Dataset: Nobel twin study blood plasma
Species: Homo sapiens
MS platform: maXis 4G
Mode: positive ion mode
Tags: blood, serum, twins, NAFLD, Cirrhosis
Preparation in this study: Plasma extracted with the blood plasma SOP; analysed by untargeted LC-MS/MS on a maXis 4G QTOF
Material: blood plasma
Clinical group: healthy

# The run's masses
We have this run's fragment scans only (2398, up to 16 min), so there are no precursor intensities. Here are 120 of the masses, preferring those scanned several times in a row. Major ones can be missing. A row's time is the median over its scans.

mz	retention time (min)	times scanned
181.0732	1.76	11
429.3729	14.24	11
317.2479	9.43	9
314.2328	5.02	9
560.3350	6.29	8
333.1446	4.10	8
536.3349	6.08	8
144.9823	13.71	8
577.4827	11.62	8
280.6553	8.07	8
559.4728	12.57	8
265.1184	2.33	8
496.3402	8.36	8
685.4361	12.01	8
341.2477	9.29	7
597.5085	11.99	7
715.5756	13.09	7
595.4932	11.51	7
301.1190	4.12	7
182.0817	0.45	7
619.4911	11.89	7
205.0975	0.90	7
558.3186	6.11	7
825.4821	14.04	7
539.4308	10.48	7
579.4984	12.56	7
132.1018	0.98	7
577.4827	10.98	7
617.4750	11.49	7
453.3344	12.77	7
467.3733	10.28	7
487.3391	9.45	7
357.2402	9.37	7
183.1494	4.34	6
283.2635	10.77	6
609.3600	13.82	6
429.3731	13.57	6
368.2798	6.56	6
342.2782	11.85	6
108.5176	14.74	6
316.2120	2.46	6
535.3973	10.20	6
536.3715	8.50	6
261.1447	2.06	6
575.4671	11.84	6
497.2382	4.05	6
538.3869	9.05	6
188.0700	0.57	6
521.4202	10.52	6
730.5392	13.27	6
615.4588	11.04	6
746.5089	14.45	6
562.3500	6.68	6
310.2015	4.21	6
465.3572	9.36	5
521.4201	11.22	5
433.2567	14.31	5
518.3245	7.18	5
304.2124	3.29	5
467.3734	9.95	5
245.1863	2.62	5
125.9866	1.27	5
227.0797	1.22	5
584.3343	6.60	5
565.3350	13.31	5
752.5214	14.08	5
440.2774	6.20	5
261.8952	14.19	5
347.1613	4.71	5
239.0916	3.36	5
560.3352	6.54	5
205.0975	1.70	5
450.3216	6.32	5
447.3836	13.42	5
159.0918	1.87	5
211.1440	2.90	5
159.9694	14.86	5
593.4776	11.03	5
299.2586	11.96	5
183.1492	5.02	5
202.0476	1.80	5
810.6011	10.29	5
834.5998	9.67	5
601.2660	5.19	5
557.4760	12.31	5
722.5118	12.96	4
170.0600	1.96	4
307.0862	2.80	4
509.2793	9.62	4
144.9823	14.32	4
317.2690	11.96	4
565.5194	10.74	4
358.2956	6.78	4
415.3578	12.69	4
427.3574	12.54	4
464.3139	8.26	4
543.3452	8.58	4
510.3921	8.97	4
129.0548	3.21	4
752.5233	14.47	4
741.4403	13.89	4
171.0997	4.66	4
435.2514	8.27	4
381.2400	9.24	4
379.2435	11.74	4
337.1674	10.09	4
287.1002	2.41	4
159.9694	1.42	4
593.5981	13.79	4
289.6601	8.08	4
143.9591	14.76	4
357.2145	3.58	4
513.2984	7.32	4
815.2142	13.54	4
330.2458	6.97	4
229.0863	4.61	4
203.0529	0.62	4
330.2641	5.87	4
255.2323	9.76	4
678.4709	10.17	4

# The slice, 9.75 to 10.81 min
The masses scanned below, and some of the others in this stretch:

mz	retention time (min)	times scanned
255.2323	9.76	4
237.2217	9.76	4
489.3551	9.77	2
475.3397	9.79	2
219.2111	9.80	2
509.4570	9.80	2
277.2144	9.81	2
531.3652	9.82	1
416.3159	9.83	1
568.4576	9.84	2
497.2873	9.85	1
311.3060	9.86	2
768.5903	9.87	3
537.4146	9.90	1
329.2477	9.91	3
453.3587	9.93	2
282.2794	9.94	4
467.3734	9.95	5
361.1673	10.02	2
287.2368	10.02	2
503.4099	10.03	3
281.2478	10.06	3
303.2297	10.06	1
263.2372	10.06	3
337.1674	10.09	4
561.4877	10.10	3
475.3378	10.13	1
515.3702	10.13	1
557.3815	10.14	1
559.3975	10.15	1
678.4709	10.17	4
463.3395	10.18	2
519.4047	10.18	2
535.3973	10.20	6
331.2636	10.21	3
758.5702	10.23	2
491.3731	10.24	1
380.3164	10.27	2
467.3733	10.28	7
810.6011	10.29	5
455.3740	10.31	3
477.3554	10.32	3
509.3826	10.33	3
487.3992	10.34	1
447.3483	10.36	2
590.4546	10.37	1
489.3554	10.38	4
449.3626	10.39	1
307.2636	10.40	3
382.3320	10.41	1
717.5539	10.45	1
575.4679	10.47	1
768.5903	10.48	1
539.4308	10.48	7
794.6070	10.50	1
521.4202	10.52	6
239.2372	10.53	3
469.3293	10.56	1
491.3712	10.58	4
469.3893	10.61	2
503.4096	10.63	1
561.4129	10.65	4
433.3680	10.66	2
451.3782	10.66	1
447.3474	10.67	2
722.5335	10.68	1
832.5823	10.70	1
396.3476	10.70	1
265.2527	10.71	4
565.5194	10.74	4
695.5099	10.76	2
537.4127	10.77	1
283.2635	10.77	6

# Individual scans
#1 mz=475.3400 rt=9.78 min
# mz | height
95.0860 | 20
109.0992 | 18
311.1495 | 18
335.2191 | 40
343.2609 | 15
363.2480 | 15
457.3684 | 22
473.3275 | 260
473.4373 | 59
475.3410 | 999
Ion formula probably C27H48NaO5+. Another ion of the same compound would help confirm this.

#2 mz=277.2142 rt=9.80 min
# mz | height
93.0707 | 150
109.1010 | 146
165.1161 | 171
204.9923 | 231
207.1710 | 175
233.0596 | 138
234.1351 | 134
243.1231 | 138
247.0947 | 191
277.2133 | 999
Composition C16H30NaO2+; not identified further. Another ion of the same compound would help confirm this.

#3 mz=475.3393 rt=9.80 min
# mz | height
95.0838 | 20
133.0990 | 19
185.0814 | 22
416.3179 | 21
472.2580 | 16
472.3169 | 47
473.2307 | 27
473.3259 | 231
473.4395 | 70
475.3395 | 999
Ion formula probably C27H48NaO5+. Another ion of the same compound would help confirm this.

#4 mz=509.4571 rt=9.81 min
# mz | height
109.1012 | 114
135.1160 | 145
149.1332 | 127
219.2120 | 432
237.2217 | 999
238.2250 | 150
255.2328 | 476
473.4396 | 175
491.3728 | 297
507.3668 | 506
Composition C32H61O4+; not identified further. A better scan would help confirm this.
Annotated peaks: 255.2328 C16H31O2+ | 237.2217 C16H29O+ | 149.1332 C11H17+ | 135.1160 C10H15+ | 109.1012 C8H13+

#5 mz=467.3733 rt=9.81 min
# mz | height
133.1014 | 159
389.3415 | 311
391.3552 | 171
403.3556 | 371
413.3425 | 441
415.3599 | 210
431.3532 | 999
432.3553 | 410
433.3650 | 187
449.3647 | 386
Ion formula probably C28H51O5+.
Annotated peaks: 431.3532 C28H47O3+ loss of 2 H2O | 413.3425 C28H45O2+ loss of 3 H2O | 389.3415 C26H45O2+ loss of C2H6O3 | 133.1014 C10H13+

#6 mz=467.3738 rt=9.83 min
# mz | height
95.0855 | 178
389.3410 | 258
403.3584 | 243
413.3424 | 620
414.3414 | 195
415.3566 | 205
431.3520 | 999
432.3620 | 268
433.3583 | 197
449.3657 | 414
Ion formula probably C28H51O5+.
Annotated peaks: 431.3520 C28H47O3+ loss of 2 H2O | 413.3424 C28H45O2+ loss of 3 H2O | 403.3584 C27H47O2+ loss of CH2O2 + H2O | 389.3410 C26H45O2+ loss of C2H6O3 | 95.0855 C7H11+

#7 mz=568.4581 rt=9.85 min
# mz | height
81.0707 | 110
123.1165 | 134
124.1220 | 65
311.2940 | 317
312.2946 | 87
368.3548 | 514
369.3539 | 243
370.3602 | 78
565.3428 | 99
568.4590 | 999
Ion formula probably C33H62NO6+. A better scan would help confirm this.

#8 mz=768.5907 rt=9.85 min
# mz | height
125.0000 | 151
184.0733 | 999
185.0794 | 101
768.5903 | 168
ether phosphatidylcholine; PC O-36:4; C44H82NO7P; [M+H]+.
Annotated peaks: 768.5903 C44H83NO7P+ precursor | 184.0733 C5H15NO4P+ | 125.0000 C2H6O4P+

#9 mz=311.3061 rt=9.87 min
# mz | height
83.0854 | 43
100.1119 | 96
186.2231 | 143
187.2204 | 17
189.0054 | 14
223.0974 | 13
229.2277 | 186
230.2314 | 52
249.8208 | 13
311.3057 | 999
Ion C19H39N2O+, likely [M+H]+ of C19H38N2O; structure open. A better scan would help confirm this.
Annotated peaks: 311.3057 C19H39N2O+ precursor | 229.2277 C13H29N2O+ loss of C6H10 | 100.1119 C6H14N+ | 83.0854 C6H11+
Chance of each structure for C19H38N2O [M+H]+: 1-cyclohexyl-3-dodecylurea, CCCCCCCCCCCCNC(=O)NC1CCCCC1: 0.12 | something else: 0.88

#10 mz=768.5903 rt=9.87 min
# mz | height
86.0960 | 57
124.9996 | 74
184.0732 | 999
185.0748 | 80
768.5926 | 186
[M+H]+ of PC O-36:4, C44H82NO7P (rule-based lipid annotation). Sum composition; the individual chains are not resolved.
Annotated peaks: 768.5926 C44H83NO7P+ precursor | 184.0732 C5H15NO4P+ | 124.9996 C2H6O4P+ | 86.0960 C5H12N+

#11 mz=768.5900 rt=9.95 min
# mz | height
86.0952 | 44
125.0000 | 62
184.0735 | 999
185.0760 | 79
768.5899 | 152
ether phosphatidylcholine; PC O-36:4; C44H82NO7P; [M+H]+. Only the total of carbons and double bonds is known.
Annotated peaks: 768.5899 C44H83NO7P+ precursor | 184.0735 C5H15NO4P+ | 125.0000 C2H6O4P+

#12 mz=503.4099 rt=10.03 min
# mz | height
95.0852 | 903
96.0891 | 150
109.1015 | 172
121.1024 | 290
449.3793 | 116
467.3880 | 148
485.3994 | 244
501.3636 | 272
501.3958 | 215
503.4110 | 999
Composition C32H55O4+; not identified further.
Annotated peaks: 503.4110 C32H55O4+ precursor | 485.3994 C32H53O3+ loss of H2O | 467.3880 C32H51O2+ loss of 2 H2O | 449.3793 C32H49O+ loss of 3 H2O | 109.1015 C8H13+ | 95.0852 C7H11+

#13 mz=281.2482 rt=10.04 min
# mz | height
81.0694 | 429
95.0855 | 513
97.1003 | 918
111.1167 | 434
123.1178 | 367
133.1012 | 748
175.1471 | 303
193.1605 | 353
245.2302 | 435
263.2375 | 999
Composition C18H33O2+; not identified further. Class: Fatty Acyls.
Annotated peaks: 263.2375 C18H31O+ loss of H2O | 133.1012 C10H13+ | 123.1178 C9H15+ | 111.1167 C8H15+ | 97.1003 C7H13+ | 95.0855 C7H11+ | 81.0694 C6H9+

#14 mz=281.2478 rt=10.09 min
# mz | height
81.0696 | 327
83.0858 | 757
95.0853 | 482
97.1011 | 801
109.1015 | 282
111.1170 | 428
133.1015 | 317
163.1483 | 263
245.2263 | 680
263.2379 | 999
Composition C18H33O2+; not identified further.
Annotated peaks: 263.2379 C18H31O+ loss of H2O | 245.2263 C18H29+ loss of 2 H2O | 163.1483 C12H19+ | 133.1015 C10H13+ | 111.1170 C8H15+ | 109.1015 C8H13+ | 97.1011 C7H13+ | 95.0853 C7H11+ | 83.0858 C6H11+ | 81.0696 C6H9+

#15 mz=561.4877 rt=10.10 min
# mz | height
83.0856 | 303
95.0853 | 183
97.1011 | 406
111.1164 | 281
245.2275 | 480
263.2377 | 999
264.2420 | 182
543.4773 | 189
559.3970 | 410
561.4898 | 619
Composition C36H65O4+; not identified further.
Annotated peaks: 561.4898 C36H65O4+ precursor | 543.4773 C36H63O3+ loss of H2O | 263.2377 C18H31O+ | 111.1164 C8H15+ | 97.1011 C7H13+ | 95.0853 C7H11+ | 83.0856 C6H11+

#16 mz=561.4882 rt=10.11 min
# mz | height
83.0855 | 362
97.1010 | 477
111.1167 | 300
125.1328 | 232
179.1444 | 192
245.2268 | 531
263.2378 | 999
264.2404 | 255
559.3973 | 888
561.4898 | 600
Composition C36H65O4+; not identified further.
Annotated peaks: 561.4898 C36H65O4+ precursor | 263.2378 C18H31O+ | 245.2268 C18H29+ | 125.1328 C9H17+ | 111.1167 C8H15+ | 97.1010 C7H13+ | 83.0855 C6H11+

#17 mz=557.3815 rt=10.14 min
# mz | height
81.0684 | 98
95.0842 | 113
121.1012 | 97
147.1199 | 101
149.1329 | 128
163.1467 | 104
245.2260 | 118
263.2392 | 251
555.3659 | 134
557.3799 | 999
Ion formula probably C32H54NaO6+.

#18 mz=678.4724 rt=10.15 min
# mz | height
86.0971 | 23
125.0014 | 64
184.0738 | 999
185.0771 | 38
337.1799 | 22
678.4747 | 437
Composition C35H69NO9P+; not identified further.
Annotated peaks: 678.4747 C35H69NO9P+ precursor | 184.0738 C5H15NO4P+

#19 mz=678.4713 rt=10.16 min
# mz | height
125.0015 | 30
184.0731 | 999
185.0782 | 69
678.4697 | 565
Composition C35H69NO9P+; not identified further.
Annotated peaks: 678.4697 C35H69NO9P+ precursor | 184.0731 C5H15NO4P+

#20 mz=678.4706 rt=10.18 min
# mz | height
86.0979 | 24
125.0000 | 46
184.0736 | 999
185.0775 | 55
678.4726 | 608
Composition C35H69NO9P+; not identified further. Class: Glycerophospholipids.
Annotated peaks: 678.4726 C35H69NO9P+ precursor | 184.0736 C5H15NO4P+ | 125.0000 C2H6O4P+

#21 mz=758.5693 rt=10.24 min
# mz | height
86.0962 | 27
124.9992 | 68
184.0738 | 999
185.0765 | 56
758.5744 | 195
[M+H]+ of PC 34:2, C42H80NO8P (rule-based lipid annotation).
Annotated peaks: 758.5744 C42H81NO8P+ precursor | 184.0738 C5H15NO4P+ | 124.9992 C2H6O4P+

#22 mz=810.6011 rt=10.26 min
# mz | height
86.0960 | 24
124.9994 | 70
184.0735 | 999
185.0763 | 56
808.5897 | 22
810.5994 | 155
Level 3: PC 38:4 | C46H84NO8P | [M+H]+.
Annotated peaks: 810.5994 C46H85NO8P+ precursor | 184.0735 C5H15NO4P+ | 124.9994 C2H6O4P+

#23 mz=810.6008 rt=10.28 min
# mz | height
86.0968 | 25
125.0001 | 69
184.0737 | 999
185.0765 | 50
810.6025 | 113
Lipid: PC 38:4 (C46H84NO8P, [M+H]+). Only the total of carbons and double bonds is known.
Annotated peaks: 810.6025 C46H85NO8P+ precursor | 184.0737 C5H15NO4P+ | 125.0001 C2H6O4P+

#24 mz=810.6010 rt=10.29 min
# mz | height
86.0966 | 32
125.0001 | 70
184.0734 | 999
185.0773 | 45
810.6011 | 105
Lipid: PC 38:4 (C46H84NO8P, [M+H]+).
Annotated peaks: 810.6011 C46H85NO8P+ precursor | 184.0734 C5H15NO4P+ | 125.0001 C2H6O4P+

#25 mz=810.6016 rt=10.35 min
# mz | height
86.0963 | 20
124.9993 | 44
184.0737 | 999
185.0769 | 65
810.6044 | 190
phosphatidylcholine; PC 38:4; C46H84NO8P; [M+H]+. Only the total of carbons and double bonds is known.
Annotated peaks: 810.6044 C46H85NO8P+ precursor | 184.0737 C5H15NO4P+ | 124.9993 C2H6O4P+

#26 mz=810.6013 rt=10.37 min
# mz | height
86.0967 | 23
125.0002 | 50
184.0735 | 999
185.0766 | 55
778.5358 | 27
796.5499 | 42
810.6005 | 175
[M+H]+ of PC 38:4, C46H84NO8P (rule-based lipid annotation).
Annotated peaks: 810.6005 C46H85NO8P+ precursor | 184.0735 C5H15NO4P+ | 125.0002 C2H6O4P+

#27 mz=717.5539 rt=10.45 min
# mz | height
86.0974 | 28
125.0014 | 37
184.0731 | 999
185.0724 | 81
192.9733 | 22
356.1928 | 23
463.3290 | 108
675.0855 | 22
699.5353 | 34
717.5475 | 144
Ion formula probably C39H78N2O7P+.
Annotated peaks: 717.5475 C39H78N2O7P+ precursor | 463.3290 C23H48N2O5P+ | 184.0731 C5H15NO4P+

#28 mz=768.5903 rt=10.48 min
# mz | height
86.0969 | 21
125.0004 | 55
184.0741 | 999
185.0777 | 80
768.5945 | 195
Lipid: PC O-36:4 (C44H82NO7P, [M+H]+). Sum composition; the individual chains are not resolved.
Annotated peaks: 768.5945 C44H83NO7P+ precursor | 184.0741 C5H15NO4P+ | 125.0004 C2H6O4P+

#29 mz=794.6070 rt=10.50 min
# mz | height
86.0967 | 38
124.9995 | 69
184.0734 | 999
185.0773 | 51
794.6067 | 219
[M+H]+ of PC O-38:5, C46H84NO7P (rule-based lipid annotation).
Annotated peaks: 794.6067 C46H85NO7P+ precursor | 184.0734 C5H15NO4P+ | 124.9995 C2H6O4P+

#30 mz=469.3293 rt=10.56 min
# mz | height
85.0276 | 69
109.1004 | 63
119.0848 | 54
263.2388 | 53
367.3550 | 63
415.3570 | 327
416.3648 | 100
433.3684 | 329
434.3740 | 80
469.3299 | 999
Ion formula probably C28H46NaO4+. Another ion of the same compound would help confirm this.

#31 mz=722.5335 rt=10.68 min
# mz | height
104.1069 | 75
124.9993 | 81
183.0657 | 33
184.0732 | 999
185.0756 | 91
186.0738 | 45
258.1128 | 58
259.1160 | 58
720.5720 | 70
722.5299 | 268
Ion C38H77NO9P+, likely [M+H]+ of C38H76NO9P; structure open.
Annotated peaks: 722.5299 C38H77NO9P+ precursor | 258.1128 C15H16NO3+ | 184.0732 C5H15NO4P+ | 124.9993 C2H6O4P+ | 104.1069 C5H14NO+

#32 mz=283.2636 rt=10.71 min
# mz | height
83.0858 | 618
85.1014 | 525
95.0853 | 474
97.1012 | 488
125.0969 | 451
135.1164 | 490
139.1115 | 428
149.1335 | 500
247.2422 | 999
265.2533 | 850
Composition C18H35O2+; not identified further.
Annotated peaks: 265.2533 C18H33O+ loss of H2O | 247.2422 C18H31+ loss of 2 H2O | 149.1335 C11H17+ | 139.1115 C9H15O+ | 135.1164 C10H15+ | 125.0969 C8H13O+ | 97.1012 C7H13+ | 95.0853 C7H11+ | 85.1014 C6H13+ | 83.0858 C6H11+

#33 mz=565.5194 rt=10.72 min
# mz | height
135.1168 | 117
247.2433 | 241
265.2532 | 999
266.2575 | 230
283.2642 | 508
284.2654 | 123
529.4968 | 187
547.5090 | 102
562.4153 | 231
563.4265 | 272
Composition C36H69O4+; not identified further. Class: Fatty Acyls.
Annotated peaks: 547.5090 C36H67O3+ loss of H2O | 529.4968 C36H65O2+ loss of 2 H2O | 283.2642 C18H35O2+ | 265.2532 C18H33O+ | 135.1168 C10H15+

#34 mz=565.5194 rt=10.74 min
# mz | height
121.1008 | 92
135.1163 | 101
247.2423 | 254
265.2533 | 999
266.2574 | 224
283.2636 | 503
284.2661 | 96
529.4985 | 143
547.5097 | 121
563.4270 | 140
Composition C36H69O4+; not identified further.
Annotated peaks: 547.5097 C36H67O3+ loss of H2O | 529.4985 C36H65O2+ loss of 2 H2O | 283.2636 C18H35O2+ | 265.2533 C18H33O+ | 247.2423 C18H31+ | 135.1163 C10H15+ | 121.1008 C9H13+

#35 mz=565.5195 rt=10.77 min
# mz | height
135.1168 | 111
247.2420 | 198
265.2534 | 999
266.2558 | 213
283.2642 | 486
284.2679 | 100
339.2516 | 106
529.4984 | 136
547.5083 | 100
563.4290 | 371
Composition C36H69O4+; not identified further.
Annotated peaks: 547.5083 C36H67O3+ loss of H2O | 529.4984 C36H65O2+ loss of 2 H2O | 283.2642 C18H35O2+ | 265.2534 C18H33O+ | 247.2420 C18H31+ | 135.1168 C10H15+

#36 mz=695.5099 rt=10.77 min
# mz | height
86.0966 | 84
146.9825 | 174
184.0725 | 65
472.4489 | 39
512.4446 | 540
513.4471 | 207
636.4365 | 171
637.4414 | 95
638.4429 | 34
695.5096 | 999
Ion C37H73N2NaO6P+, likely [M+Na]+ of C37H73N2O6P; structure open. Class: Sphingolipids.
Annotated peaks: 695.5096 C37H73N2NaO6P+ precursor | 636.4365 C34H64NNaO6P+ loss of C3H9N | 472.4489 C30H59NNaO+ | 146.9825 C2H5NaO4P+ | 86.0966 C5H12N+

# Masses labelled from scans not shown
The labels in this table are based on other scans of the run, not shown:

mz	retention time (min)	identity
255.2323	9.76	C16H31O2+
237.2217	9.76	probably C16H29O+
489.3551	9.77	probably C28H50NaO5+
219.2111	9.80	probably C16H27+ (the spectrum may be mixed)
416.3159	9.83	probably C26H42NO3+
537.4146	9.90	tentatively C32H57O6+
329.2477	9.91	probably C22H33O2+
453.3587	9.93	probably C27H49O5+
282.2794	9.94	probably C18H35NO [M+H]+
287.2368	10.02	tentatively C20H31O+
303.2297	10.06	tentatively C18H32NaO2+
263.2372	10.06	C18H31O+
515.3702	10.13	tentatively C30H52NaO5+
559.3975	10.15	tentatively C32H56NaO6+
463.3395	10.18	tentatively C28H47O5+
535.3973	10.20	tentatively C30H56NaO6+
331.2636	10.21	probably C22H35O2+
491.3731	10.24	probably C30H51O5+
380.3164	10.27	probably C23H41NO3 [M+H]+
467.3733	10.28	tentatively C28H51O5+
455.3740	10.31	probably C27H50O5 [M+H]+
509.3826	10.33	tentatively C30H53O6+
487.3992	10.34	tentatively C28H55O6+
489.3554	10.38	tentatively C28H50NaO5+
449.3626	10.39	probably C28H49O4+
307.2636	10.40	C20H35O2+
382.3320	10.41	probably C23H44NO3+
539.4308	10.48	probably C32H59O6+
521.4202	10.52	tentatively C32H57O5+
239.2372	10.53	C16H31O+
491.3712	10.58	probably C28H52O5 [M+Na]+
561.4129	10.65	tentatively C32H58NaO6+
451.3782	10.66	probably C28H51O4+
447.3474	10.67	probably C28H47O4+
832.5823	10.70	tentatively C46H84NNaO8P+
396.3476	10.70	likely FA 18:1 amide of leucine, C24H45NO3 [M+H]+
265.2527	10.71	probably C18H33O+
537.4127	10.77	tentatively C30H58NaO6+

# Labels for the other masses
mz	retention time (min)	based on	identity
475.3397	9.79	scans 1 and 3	tentatively C27H48NaO5+
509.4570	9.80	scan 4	probably C32H61O4+
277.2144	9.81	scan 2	probably C16H30NaO2+
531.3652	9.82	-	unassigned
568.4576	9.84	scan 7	tentatively C33H62NO6+
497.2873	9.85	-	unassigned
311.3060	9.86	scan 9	probably C19H38N2O [M+H]+
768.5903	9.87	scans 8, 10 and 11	PC O-36:4, C44H82NO7P [M+H]+
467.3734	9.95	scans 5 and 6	tentatively C28H51O5+
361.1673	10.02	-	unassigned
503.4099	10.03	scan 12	C32H55O4+
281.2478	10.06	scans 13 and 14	C18H33O2+
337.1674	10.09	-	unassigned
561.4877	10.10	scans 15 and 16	C36H65O4+
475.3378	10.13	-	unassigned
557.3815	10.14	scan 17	tentatively C32H54NaO6+
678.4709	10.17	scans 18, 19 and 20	C35H69NO9P+
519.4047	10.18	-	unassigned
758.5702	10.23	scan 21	PC 34:2, C42H80NO8P [M+H]+
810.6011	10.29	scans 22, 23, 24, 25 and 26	PC 38:4, C46H84NO8P [M+H]+
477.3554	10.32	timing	probably [M+Na]+ of the molecule that gives 455.3740 (C27H50O5)
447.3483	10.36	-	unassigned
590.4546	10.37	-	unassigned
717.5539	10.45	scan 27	tentatively C39H78N2O7P+
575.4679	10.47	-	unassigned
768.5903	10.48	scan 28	PC O-36:4, C44H82NO7P [M+H]+
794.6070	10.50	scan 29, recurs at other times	PC O-38:5, C46H84NO7P [M+H]+ (perhaps background, or a peak's tail)
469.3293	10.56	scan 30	tentatively C28H46NaO4+
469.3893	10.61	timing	probably [M+H]+ of the molecule that gives 491.3712 (C28H52O5)
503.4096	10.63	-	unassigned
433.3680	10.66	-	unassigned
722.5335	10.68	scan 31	probably C38H76NO9P [M+H]+
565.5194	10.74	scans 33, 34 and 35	C36H69O4+
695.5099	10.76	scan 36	probably C37H73N2O6P [M+Na]+
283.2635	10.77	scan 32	C18H35O2+

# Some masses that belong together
- At 10.31 min, 2 masses probably come from one molecule, C27H50O5: 455.3740 [M+H]+ and 477.3554 [M+Na]+.
- At 10.58 min, 2 masses probably come from one molecule, C28H52O5: 491.3712 [M+Na]+ and 469.3893 [M+H]+.